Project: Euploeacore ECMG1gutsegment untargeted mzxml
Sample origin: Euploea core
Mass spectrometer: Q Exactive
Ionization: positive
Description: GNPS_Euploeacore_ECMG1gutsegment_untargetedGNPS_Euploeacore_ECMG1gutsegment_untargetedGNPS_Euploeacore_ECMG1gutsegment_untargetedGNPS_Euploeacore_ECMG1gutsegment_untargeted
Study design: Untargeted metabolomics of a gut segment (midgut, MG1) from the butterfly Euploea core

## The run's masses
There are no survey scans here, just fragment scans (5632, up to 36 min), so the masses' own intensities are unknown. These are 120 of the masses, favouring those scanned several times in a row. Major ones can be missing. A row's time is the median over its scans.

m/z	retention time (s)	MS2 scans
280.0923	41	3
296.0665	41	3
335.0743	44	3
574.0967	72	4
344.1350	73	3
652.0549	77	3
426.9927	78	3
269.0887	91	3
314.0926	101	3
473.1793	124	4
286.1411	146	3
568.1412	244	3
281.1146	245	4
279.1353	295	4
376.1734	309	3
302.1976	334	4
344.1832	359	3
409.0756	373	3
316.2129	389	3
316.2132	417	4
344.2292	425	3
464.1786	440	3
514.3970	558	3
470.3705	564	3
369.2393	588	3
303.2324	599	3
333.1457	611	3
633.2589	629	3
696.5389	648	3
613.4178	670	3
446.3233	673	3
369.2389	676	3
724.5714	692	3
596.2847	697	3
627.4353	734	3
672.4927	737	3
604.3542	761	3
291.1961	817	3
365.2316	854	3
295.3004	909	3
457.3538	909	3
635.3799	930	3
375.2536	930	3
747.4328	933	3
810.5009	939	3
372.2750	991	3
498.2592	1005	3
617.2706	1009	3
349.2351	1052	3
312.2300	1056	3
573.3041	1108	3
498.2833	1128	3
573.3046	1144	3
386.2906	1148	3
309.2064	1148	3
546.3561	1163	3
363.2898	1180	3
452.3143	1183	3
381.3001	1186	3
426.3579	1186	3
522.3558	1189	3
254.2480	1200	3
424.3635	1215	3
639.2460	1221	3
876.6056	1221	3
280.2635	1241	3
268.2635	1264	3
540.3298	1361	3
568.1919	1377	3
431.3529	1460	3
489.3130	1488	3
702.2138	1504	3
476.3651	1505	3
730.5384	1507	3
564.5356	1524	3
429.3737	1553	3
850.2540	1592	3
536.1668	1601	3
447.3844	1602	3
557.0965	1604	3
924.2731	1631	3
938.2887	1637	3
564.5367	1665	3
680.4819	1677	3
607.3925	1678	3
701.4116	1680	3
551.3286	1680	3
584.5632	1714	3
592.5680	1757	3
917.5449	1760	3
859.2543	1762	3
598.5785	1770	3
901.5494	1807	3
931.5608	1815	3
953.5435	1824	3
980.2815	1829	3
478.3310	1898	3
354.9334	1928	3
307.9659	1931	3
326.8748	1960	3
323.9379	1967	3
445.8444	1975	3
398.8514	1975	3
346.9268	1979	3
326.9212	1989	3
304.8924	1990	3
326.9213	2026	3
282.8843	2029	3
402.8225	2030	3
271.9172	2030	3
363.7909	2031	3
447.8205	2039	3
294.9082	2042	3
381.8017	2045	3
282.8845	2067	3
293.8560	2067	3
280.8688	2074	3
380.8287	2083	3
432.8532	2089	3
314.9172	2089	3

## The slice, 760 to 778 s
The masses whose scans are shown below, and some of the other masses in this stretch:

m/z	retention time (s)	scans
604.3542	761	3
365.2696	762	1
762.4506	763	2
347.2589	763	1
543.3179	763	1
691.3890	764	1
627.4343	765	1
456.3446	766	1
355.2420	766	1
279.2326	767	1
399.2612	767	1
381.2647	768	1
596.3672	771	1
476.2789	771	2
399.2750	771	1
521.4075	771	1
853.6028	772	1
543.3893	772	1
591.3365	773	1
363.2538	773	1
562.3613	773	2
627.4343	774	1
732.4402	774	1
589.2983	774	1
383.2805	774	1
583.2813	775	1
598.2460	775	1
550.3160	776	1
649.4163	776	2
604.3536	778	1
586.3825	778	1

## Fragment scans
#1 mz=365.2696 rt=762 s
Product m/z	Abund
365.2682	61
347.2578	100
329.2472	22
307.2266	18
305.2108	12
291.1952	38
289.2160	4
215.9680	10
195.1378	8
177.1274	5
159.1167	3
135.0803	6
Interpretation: Composition C22H37O4+; not identified further.
Assigned peaks:
365.2682 C22H37O4+ (precursor)
347.2578 C22H35O3+
329.2472 C22H33O2+
307.2266 C19H31O3+
305.2108 C19H29O3+
291.1952 C18H27O3+
289.2160 C19H29O2+
195.1378 C12H19O2+
177.1274 C12H17O+
135.0803 C9H11O+

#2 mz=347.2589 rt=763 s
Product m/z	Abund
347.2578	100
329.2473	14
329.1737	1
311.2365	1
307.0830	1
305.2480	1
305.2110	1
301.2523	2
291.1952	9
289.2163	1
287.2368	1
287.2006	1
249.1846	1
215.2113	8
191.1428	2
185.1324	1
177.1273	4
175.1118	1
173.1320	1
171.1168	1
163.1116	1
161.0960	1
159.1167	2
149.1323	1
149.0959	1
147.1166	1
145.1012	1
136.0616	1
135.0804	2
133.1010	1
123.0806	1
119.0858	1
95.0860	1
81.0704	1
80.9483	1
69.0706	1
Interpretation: Composition C22H35O3+; not identified further.
Assigned peaks:
347.2578 C22H35O3+ (precursor)
329.2473 C22H33O2+
311.2365 C22H31O+
305.2480 C20H33O2+
305.2110 C19H29O3+
301.2523 C21H33O+
291.1952 C18H27O3+
289.2163 C19H29O2+
287.2368 C20H31O+
287.2006 C19H27O2+
249.1846 C16H25O2+
191.1428 C13H19O+
185.1324 C14H17+
177.1273 C12H17O+
175.1118 C12H15O+
173.1320 C13H17+
171.1168 C13H15+
163.1116 C11H15O+
161.0960 C11H13O+
159.1167 C12H15+
149.1323 C11H17+
149.0959 C10H13O+
147.1166 C11H15+
145.1012 C11H13+
135.0804 C9H11O+
133.1010 C10H13+
123.0806 C8H11O+
119.0858 C9H11+
95.0860 C7H11+
81.0704 C6H9+
69.0706 C5H9+

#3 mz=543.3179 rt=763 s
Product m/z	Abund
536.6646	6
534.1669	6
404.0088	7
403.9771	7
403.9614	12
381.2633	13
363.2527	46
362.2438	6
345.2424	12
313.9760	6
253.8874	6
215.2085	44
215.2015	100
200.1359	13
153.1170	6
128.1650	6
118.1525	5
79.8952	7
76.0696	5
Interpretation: Mass differences fit C6H10O5 to 381.2633, C6H12O6 to 363.2527. No formula scored well. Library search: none.

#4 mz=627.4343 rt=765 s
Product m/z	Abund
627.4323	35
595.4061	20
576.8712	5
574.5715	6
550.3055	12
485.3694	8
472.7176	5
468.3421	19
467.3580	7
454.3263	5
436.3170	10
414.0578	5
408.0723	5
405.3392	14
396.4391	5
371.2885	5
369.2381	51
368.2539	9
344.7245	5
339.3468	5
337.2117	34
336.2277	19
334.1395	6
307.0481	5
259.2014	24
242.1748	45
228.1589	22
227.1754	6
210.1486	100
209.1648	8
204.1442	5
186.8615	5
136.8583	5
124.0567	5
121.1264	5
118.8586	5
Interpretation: Ion C32H59N4O8+, likely [M+H]+ of C32H58N4O8; structure open.
Assigned peaks:
627.4323 C32H59N4O8+ (precursor)
595.4061 C31H55N4O7+
485.3694 C25H49N4O5+
468.3421 C25H46N3O5+
454.3263 C24H44N3O5+
436.3170 C24H42N3O4+
405.3392 C29H43N+•
369.2381 C19H33N2O5+
368.2539 C19H34N3O4+
337.2117 C18H29N2O4+
336.2277 C18H30N3O3+
334.1395 C16H20N3O5+
259.2014 C13H27N2O3+
242.1748 C13H24NO3+
228.1589 C12H22NO3+
227.1754 C12H23N2O2+
210.1486 C12H20NO2+
209.1648 C12H21N2O+

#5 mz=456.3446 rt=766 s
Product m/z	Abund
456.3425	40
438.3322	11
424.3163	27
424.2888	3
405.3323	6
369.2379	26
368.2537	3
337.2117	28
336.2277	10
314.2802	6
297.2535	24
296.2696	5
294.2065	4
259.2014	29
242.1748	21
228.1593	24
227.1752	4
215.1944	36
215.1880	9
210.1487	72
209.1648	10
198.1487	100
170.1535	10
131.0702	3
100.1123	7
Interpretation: Ion C24H46N3O5+, likely [M+H]+ of C24H45N3O5; structure open.
Assigned peaks:
456.3425 C24H46N3O5+ (precursor)
438.3322 C24H44N3O4+
424.3163 C23H42N3O4+
369.2379 C19H33N2O5+
314.2802 C17H36N3O2+
297.2535 C17H33N2O2+
296.2696 C17H34N3O+
259.2014 C13H27N2O3+
242.1748 C13H24NO3+
228.1593 C12H22NO3+
227.1752 C12H23N2O2+
210.1487 C12H20NO2+
209.1648 C12H21N2O+
198.1487 C11H20NO2+
170.1535 C10H20NO+
100.1123 C6H14N+

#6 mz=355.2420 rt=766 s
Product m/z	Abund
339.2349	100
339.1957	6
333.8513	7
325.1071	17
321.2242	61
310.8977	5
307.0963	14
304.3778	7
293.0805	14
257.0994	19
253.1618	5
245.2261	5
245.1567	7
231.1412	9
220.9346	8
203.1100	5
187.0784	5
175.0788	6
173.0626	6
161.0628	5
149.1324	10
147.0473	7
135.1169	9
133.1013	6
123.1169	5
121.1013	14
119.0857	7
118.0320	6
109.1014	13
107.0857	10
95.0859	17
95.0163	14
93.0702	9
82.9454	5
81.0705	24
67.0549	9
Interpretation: Small ions: 149.1324 C11H17+, 135.1169 C10H15+, 133.1013 C10H13+, 123.1169 C9H15+, 121.1013 C9H13+, 119.0857 C9H11+, 109.1014 C8H13+, 107.0857 C8H11+, 95.0859 C7H11+, 93.0702 C7H9+, 81.0705 C6H9+, 67.0549 C5H7+. No formula scored well. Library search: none.

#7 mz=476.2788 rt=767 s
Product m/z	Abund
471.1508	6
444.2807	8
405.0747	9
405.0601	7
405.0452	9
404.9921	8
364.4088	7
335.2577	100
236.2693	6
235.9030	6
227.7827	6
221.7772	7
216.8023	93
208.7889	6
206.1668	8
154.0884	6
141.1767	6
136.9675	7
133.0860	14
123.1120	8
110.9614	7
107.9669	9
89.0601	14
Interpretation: LPE 18:3, C23H42NO7P, [M+H]+; lysophosphatidylethanolamine by its class-specific fragments.
Assigned peaks:
335.2577 C21H35O3+
133.0860 C6H13O3+
89.0601 C4H9O2+

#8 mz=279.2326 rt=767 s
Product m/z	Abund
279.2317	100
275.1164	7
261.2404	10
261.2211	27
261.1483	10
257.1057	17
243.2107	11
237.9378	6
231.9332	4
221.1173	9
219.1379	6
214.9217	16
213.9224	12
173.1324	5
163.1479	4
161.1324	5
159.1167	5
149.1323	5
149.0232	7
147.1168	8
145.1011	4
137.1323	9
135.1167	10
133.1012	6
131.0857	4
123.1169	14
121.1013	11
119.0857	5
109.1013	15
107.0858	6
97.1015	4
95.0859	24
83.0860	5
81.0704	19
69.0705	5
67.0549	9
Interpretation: Composition C18H31O2+; not identified further.
Assigned peaks:
279.2317 C18H31O2+ (precursor)
261.2211 C18H29O+
243.2107 C18H27+
163.1479 C12H19+
161.1324 C12H17+
149.1323 C11H17+
147.1168 C11H15+
145.1011 C11H13+
137.1323 C10H17+
135.1167 C10H15+
133.1012 C10H13+
131.0857 C10H11+
123.1169 C9H15+
121.1013 C9H13+
119.0857 C9H11+
109.1013 C8H13+
107.0858 C8H11+
97.1015 C7H13+
95.0859 C7H11+
83.0860 C6H11+
81.0704 C6H9+
69.0705 C5H9+
67.0549 C5H7+

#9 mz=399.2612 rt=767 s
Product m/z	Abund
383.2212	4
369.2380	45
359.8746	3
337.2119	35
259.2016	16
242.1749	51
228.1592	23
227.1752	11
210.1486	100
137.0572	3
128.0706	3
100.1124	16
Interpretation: Small ions: 100.1124 C6H14N+. Tentative formulas, best first: C19H35N4O5+, score 0.24. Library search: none.

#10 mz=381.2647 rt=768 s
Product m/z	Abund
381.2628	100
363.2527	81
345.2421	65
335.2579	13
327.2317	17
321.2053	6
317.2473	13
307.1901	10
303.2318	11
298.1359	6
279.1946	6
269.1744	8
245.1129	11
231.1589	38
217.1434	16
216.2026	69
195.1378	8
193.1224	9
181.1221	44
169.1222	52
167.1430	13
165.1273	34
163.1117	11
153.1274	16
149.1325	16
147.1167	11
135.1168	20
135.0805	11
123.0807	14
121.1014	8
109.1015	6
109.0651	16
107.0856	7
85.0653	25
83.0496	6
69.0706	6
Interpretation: Best ion formula, uncertain: C22H37O5+.
Assigned peaks:
381.2628 C22H37O5+ (precursor)
363.2527 C22H35O4+
345.2421 C22H33O3+
335.2579 C21H35O3+
327.2317 C22H31O2+
321.2053 C19H29O4+
317.2473 C21H33O2+
307.1901 C18H27O4+
303.2318 C20H31O2+
279.1946 C17H27O3+
269.1744 C15H25O4+
231.1589 C12H23O4+
217.1434 C11H21O4+
195.1378 C12H19O2+
193.1224 C12H17O2+
181.1221 C11H17O2+
169.1222 C10H17O2+
167.1430 C11H19O+
165.1273 C11H17O+
163.1117 C11H15O+
153.1274 C10H17O+
149.1325 C11H17+
147.1167 C11H15+
135.1168 C10H15+
135.0805 C9H11O+
123.0807 C8H11O+
121.1014 C9H13+
109.1015 C8H13+
109.0651 C7H9O+
107.0856 C8H11+
85.0653 C5H9O+
83.0496 C5H7O+
69.0706 C5H9+

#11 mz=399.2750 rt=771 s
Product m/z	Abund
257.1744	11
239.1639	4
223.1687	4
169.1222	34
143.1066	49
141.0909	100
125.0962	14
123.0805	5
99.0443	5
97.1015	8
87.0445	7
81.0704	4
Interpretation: Best ion formula, uncertain: C22H39O6+.
Assigned peaks:
257.1744 C14H25O4+
239.1639 C14H23O3+
169.1222 C10H17O2+
143.1066 C8H15O2+
141.0909 C8H13O2+
125.0962 C8H13O+
123.0805 C8H11O+
99.0443 C5H7O2+
97.1015 C7H13+
87.0445 C4H7O2+

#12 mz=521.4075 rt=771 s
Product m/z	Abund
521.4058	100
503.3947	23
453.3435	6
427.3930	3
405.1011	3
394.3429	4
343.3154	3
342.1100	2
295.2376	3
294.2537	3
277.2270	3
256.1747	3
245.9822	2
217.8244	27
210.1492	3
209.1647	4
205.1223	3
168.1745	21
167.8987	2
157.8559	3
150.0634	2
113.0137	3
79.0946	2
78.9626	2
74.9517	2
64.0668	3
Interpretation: Mass differences fit C5H8 to 453.3435. Small ions: 168.1745 C11H22N+. No formula scored well. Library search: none.

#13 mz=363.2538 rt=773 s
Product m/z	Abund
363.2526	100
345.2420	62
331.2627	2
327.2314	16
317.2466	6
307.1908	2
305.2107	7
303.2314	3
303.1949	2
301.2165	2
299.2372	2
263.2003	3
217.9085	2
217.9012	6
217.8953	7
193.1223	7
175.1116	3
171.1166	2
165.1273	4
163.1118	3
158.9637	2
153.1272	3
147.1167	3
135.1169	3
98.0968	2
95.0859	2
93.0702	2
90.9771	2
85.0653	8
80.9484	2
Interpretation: Composition C22H35O4+; not identified further.
Assigned peaks:
363.2526 C22H35O4+ (precursor)
345.2420 C22H33O3+
327.2314 C22H31O2+
317.2466 C21H33O2+
305.2107 C19H29O3+
303.2314 C20H31O2+
263.2003 C17H27O2+
193.1223 C12H17O2+
175.1116 C12H15O+
165.1273 C11H17O+
163.1118 C11H15O+
153.1272 C10H17O+
147.1167 C11H15+
135.1169 C10H15+
85.0653 C5H9O+

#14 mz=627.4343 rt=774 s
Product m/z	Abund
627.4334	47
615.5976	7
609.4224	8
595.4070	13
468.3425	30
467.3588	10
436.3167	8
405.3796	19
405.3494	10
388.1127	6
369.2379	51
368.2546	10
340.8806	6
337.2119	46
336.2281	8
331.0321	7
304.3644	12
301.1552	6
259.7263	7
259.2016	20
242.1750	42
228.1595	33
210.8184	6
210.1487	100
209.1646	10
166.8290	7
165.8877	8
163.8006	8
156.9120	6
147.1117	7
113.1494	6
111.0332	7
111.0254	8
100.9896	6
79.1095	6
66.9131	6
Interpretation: Best ion formula, uncertain: C32H59N4O8+.
Assigned peaks:
627.4334 C32H59N4O8+ (precursor)
609.4224 C32H57N4O7+
595.4070 C31H55N4O7+
468.3425 C25H46N3O5+
436.3167 C24H42N3O4+
405.3796 C21H49N4O3+
405.3494 C25H45N2O2+
369.2379 C19H33N2O5+
368.2546 C19H34N3O4+
337.2119 C18H29N2O4+
336.2281 C18H30N3O3+
301.1552 C17H21N2O3+
259.2016 C13H27N2O3+
242.1750 C13H24NO3+
228.1595 C12H22NO3+
210.1487 C12H20NO2+
209.1646 C12H21N2O+

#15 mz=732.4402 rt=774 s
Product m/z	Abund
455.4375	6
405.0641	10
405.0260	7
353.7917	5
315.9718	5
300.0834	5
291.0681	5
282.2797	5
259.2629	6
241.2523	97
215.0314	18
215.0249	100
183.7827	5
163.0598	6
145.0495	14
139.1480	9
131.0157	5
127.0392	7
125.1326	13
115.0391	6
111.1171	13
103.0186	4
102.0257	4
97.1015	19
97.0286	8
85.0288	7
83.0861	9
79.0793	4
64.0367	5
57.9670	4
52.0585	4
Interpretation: Small ions: 139.1480 C10H19+, 127.0392 C6H7O3+, 125.1326 C9H17+, 115.0391 C5H7O3+, 111.1171 C8H15+, 97.1015 C7H13+, 97.0286 C5H5O2+, 85.0288 C4H5O2+, 83.0861 C6H11+. No formula scored well. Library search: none.

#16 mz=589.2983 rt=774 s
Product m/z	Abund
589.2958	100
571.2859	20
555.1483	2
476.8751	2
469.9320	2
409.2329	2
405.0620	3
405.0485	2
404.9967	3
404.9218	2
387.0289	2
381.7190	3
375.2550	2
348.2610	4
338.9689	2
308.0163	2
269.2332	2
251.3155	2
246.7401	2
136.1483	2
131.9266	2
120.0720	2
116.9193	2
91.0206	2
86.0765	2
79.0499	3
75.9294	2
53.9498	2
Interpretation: Best ion formula, uncertain: C30H46NaO10+.

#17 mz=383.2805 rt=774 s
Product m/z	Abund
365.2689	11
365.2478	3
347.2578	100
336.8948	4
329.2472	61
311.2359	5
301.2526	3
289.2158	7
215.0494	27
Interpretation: Ion C22H39O5+, likely [M+H]+ of C22H38O5; structure open. Class: Fatty Acyls.
Assigned peaks:
365.2689 C22H37O4+
347.2578 C22H35O3+
329.2472 C22H33O2+
311.2359 C22H31O+
289.2158 C19H29O2+
Possible structures for C22H38O5 [M+H]+ (probability):
6% 1a,1b-dihomo Prostaglandin E1, CCCCCC(O)C=CC1C(O)CC(=O)C1CCCCCCCCC(=O)O
5% 16,16-dimethyl Prostaglandin E1, CCCCC(C)(C)C(O)C=CC1C(O)CC(=O)C1CCCCCCC(=O)O
89% other

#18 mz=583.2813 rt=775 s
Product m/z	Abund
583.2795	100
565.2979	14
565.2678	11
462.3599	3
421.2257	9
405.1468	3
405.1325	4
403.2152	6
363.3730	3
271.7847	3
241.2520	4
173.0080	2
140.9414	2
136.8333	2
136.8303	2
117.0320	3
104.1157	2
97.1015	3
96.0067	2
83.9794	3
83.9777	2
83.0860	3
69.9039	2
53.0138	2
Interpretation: Small ions: 97.1015 C7H13+, 83.0860 C6H11+, 53.0138 C2HN2+. No formula scored well. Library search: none.

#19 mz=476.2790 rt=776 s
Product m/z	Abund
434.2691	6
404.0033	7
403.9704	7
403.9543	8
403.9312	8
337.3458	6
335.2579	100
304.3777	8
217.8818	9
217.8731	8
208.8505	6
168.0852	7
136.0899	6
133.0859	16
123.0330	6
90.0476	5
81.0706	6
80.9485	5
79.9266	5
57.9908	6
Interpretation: Fragments are those of a lysophosphatidylethanolamine. Mass fits LPE 18:3, C23H42NO7P, as [M+H]+.
Assigned peaks:
434.2691 C21H41NO6P+
335.2579 C21H35O3+
133.0859 C6H13O3+
81.0706 C6H9+

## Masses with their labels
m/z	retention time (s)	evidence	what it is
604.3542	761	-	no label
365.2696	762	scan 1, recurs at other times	C22H37O4+ (perhaps background, or a peak's tail)
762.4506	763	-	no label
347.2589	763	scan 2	C22H35O3+
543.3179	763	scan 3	no label
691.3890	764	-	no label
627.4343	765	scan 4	probably C32H58N4O8 [M+H]+
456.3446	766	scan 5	probably C24H45N3O5 [M+H]+
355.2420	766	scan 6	no label
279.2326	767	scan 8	C18H31O2+
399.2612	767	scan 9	no label
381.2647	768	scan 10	tentatively C22H37O5+
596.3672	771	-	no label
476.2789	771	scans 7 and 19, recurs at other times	LPE 18:3, C23H42NO7P [M+H]+ (perhaps background, or a peak's tail)
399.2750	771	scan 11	tentatively C22H39O6+
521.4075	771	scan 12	no label
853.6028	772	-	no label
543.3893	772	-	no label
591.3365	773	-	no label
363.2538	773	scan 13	C22H35O4+
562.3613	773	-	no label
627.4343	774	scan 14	tentatively C32H59N4O8+
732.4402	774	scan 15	no label
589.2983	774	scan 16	tentatively C30H46NaO10+
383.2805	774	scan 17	probably C22H38O5 [M+H]+
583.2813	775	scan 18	no label
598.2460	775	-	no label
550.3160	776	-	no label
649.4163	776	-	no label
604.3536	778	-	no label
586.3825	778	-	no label